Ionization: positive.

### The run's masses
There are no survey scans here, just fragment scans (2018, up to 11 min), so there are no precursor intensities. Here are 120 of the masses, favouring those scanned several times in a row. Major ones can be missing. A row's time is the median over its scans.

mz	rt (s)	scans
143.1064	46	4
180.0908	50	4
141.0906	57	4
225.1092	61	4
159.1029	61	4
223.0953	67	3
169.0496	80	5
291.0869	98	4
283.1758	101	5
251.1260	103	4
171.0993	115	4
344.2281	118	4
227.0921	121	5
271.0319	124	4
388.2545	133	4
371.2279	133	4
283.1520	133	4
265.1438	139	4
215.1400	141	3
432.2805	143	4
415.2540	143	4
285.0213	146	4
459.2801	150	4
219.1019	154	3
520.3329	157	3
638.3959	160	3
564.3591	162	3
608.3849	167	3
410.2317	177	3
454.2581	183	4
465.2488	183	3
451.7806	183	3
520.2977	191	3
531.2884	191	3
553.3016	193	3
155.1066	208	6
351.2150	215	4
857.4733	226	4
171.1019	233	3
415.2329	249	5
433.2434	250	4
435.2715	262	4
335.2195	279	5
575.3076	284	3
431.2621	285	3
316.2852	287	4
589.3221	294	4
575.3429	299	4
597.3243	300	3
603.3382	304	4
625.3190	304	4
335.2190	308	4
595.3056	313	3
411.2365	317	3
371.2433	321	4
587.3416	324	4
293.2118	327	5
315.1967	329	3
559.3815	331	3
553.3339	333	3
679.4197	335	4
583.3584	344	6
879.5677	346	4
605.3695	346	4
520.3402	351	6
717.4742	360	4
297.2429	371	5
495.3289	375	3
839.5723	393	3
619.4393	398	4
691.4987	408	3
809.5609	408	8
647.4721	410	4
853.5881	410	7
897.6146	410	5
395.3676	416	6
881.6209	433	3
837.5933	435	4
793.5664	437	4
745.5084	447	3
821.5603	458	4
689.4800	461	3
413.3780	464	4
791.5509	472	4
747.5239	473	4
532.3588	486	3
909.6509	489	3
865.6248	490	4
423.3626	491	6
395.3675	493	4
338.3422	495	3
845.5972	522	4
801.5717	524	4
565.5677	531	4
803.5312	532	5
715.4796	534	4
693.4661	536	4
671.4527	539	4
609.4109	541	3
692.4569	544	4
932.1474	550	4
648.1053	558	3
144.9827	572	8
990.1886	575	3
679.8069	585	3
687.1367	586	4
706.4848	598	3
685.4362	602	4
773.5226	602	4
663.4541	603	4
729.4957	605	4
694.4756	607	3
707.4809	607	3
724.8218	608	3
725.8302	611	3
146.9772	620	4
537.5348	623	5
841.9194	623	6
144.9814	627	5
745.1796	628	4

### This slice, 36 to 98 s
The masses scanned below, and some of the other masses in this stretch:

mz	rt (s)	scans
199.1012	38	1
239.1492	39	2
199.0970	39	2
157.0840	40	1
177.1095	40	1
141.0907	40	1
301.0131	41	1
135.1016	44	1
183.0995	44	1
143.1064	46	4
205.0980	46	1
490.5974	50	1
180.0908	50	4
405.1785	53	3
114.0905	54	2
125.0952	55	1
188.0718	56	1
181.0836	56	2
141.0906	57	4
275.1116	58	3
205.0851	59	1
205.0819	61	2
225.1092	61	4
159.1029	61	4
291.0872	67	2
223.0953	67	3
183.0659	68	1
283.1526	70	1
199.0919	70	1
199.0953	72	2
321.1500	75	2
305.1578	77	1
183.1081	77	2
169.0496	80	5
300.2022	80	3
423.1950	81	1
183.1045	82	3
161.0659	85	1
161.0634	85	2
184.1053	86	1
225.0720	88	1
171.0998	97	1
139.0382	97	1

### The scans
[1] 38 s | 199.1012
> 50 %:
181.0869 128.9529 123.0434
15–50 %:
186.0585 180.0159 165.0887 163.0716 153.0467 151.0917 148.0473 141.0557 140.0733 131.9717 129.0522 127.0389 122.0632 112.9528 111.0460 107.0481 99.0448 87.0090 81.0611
No confident match or formula.

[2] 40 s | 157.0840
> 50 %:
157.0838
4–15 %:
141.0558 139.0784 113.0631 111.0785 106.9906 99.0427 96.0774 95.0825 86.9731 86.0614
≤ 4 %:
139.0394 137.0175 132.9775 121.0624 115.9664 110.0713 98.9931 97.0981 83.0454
Best ion formula, uncertain: C6H14NaO3+. This ion alone may not settle the call.

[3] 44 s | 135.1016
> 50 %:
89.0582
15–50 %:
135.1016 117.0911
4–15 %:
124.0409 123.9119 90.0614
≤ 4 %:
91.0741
Composition C6H15O3+; not identified further. This scan alone may not settle the call. Much of the strong signal is not assigned to this ion.

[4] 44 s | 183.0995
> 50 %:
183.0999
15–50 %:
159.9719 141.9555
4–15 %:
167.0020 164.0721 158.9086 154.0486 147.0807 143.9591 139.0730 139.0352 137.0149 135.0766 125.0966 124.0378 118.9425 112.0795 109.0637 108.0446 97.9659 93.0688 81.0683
Reads as inorganic or metal-containing ion. This scan alone may not settle the call.

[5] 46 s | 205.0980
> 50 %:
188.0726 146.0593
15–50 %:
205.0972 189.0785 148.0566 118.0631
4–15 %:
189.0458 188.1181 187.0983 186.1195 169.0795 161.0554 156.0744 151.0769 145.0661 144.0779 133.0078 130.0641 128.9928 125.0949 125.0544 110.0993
Composition C11H13N2O2+; not identified further. This scan alone may not settle the call.

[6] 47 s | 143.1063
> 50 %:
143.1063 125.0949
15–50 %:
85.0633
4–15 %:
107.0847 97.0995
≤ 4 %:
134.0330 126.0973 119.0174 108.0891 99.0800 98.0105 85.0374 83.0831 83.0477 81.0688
Composition C8H15O2+; not identified further. This scan alone may not settle the call.

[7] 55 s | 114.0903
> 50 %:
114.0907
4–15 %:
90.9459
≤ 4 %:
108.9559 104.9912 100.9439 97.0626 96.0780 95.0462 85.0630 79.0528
Composition C6H12NO+; not identified further.

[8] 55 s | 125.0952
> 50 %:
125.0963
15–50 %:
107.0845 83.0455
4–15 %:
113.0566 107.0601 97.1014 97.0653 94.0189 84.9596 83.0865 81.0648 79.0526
Mass differences fit H2O to 107.0845, CO to 97.1014, C2H6O to 79.0526. By mass alone: 97.1014 C7H13+, 97.0653 C6H9O+.

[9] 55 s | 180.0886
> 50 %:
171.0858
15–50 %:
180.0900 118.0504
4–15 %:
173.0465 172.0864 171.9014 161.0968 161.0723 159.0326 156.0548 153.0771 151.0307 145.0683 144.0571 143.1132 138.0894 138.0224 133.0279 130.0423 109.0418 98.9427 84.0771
By mass alone: 153.0771 C6H9N4O+, 118.0504 C4H8NO3+.

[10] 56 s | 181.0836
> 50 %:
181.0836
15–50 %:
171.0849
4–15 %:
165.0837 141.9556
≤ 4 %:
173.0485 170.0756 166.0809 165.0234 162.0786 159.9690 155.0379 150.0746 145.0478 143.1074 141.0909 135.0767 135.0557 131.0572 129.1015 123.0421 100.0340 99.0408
Best ion formula, uncertain: C8H14NaO3+. This scan alone may not settle the call.

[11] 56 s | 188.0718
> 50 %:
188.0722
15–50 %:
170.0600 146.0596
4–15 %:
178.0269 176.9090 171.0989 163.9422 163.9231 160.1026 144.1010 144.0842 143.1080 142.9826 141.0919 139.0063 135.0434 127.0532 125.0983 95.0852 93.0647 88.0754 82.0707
Mass differences fit H2O to 170.0600. By mass alone: 95.0852 C7H11+, 88.0754 C4H10NO+.

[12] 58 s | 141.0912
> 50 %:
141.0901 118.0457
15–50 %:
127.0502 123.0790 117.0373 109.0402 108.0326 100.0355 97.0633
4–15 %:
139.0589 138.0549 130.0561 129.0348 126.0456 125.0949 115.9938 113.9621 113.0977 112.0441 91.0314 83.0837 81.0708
Composition C8H13O2+; not identified further. This scan alone may not settle the call. Much of the strong signal is not assigned to this ion.

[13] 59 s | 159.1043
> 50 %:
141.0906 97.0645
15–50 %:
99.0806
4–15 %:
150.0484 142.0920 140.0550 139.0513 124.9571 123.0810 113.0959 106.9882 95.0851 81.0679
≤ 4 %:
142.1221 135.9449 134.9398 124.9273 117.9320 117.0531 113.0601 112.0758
C8H15O3+; most likely C8H14O3 as [M+H]+. No structure assigned.
Fragment ions: 141.0906 C8H13O2+ loss of H2O; 123.0810 C8H11O+ loss of 2 H2O; 113.0959 C7H13O+ loss of CH2O2; 99.0806 C6H11O+ loss of C2H4O2; 97.0645 C6H9O+ loss of C2H6O2; 95.0851 C7H11+ loss of CH2O2 + H2O

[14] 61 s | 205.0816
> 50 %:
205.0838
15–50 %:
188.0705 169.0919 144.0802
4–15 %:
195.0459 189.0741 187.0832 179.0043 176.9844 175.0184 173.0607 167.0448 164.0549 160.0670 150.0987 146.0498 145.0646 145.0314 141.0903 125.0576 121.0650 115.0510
No confident match or formula.

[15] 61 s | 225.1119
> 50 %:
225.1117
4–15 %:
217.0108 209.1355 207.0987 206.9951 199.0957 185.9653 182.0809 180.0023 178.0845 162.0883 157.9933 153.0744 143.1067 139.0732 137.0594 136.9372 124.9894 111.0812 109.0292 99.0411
Best ion formula, uncertain: C12H17O4+. This scan alone may not settle the call.

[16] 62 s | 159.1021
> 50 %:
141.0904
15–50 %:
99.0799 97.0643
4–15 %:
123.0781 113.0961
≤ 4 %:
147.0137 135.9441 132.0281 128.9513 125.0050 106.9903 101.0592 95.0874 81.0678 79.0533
C8H15O3+; most likely C8H14O3 as [M+H]+. No structure assigned. This scan alone may not settle the call.
Fragment ions: 141.0904 C8H13O2+ loss of H2O; 113.0961 C7H13O+ loss of CH2O2; 99.0799 C6H11O+ loss of C2H4O2; 97.0643 C6H9O+ loss of C2H6O2

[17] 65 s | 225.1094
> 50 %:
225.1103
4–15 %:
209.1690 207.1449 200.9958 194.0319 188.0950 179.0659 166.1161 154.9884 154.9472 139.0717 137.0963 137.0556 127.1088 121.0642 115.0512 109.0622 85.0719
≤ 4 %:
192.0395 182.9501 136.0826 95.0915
Best ion formula, uncertain: C10H18NaO4+. This scan alone may not settle the call.

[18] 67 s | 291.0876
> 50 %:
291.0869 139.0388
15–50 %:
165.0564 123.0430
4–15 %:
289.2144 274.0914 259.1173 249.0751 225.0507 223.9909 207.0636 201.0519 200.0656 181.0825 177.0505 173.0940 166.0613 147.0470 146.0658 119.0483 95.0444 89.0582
Tentatively epicatechin, Oc1cc(O)c2c(c1)OC(c1ccc(O)c(O)c1)C(O)C2 (C15H14O6, [M+H]+). This scan alone may not settle the call.
Fragment ions: 291.0869 precursor; 249.0751 C13H13O5+ loss of C2H2O; 139.0388 C7H7O3+; 119.0483 C8H7O+
Structure candidates for C15H14O6 [M+H]+, most likely first: epicatechin, Oc1cc(O)c2c(c1)OC(c1ccc(O)c(O)c1)C(O)C2: 54%; 2-(2,3-dihydroxyphenyl)-3,4-dihydro-2H-chromene-3,5,7-triol, Oc1cc(O)c2c(c1)OC(c1cccc(O)c1O)C(O)C2: 5%; 3`,4,4`,5,7-Pentahydroxyflavan, Oc1cc(O)c2c(c1)OC(c1ccc(O)c(O)c1)CC2O: 4%; not listed: 37%

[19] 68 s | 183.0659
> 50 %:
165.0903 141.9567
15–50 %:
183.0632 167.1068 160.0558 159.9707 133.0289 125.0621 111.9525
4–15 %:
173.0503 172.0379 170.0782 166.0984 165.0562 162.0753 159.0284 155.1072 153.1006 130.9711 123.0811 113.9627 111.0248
Best ion formula, uncertain: C9H11O4+. This scan alone may not settle the call.

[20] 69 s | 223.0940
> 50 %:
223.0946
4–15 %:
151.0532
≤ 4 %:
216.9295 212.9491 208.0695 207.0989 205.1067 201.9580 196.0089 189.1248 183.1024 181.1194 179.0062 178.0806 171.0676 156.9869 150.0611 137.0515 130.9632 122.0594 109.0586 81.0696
Best ion formula, uncertain: C10H16NaO4+. This scan alone may not settle the call.

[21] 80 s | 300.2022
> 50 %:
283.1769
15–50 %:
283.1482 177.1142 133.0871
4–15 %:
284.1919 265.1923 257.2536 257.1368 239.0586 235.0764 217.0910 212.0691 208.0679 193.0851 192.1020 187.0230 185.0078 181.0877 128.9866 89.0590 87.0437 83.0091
Best ion formula, uncertain: C12H30NO7+. This scan alone may not settle the call.

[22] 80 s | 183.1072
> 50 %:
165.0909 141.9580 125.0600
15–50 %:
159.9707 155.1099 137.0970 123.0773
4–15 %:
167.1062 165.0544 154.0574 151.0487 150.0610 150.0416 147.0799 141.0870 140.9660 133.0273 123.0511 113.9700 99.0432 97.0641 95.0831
No confident match or formula.

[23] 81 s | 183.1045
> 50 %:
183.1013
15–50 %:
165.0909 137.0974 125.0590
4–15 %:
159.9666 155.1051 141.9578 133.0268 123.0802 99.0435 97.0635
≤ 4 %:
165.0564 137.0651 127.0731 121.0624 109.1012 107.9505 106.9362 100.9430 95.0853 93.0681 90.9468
No annotation.

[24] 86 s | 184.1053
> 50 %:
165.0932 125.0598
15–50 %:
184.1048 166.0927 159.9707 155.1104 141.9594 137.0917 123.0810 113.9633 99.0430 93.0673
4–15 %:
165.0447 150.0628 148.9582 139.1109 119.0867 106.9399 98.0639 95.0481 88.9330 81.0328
No confident match or formula.

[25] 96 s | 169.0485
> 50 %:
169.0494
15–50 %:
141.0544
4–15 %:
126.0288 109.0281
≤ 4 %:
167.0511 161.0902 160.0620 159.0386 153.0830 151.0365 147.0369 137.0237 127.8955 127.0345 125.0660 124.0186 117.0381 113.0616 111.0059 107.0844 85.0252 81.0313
Mass differences fit CO to 141.0544, C2H4O2 to 109.0281. By mass alone: 141.0544 C7H9O3+.

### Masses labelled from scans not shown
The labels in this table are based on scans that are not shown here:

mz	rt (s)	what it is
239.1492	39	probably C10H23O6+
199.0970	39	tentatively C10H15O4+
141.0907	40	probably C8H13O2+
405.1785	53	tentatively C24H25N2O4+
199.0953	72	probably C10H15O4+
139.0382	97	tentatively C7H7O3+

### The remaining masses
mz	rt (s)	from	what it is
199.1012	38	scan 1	unassigned
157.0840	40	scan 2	tentatively C6H14NaO3+
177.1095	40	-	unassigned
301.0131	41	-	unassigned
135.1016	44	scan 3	probably C6H15O3+ (the spectrum may be mixed)
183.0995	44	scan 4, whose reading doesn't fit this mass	unassigned
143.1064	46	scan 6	probably C8H15O2+
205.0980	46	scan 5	probably C11H13N2O2+
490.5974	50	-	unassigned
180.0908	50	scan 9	unassigned
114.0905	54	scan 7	probably C6H12NO+
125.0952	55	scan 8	unassigned
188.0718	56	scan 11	unassigned
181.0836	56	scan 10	tentatively C8H14NaO3+
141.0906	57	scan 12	probably C8H13O2+ (the spectrum may be mixed)
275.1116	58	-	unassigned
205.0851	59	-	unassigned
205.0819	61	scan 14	unassigned
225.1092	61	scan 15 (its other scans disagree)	tentatively C12H17O4+
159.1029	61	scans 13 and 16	probably C8H14O3 [M+H]+
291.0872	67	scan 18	tentatively epicatechin, C15H14O6 [M+H]+
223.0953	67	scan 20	tentatively C10H16NaO4+
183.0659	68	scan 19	tentatively C9H11O4+
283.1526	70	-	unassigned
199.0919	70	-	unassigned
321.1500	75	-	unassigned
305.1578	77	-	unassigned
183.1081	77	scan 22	unassigned
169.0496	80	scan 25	unassigned
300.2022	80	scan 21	tentatively C12H30NO7+
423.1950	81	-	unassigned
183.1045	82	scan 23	unassigned
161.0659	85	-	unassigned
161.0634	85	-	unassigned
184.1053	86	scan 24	unassigned
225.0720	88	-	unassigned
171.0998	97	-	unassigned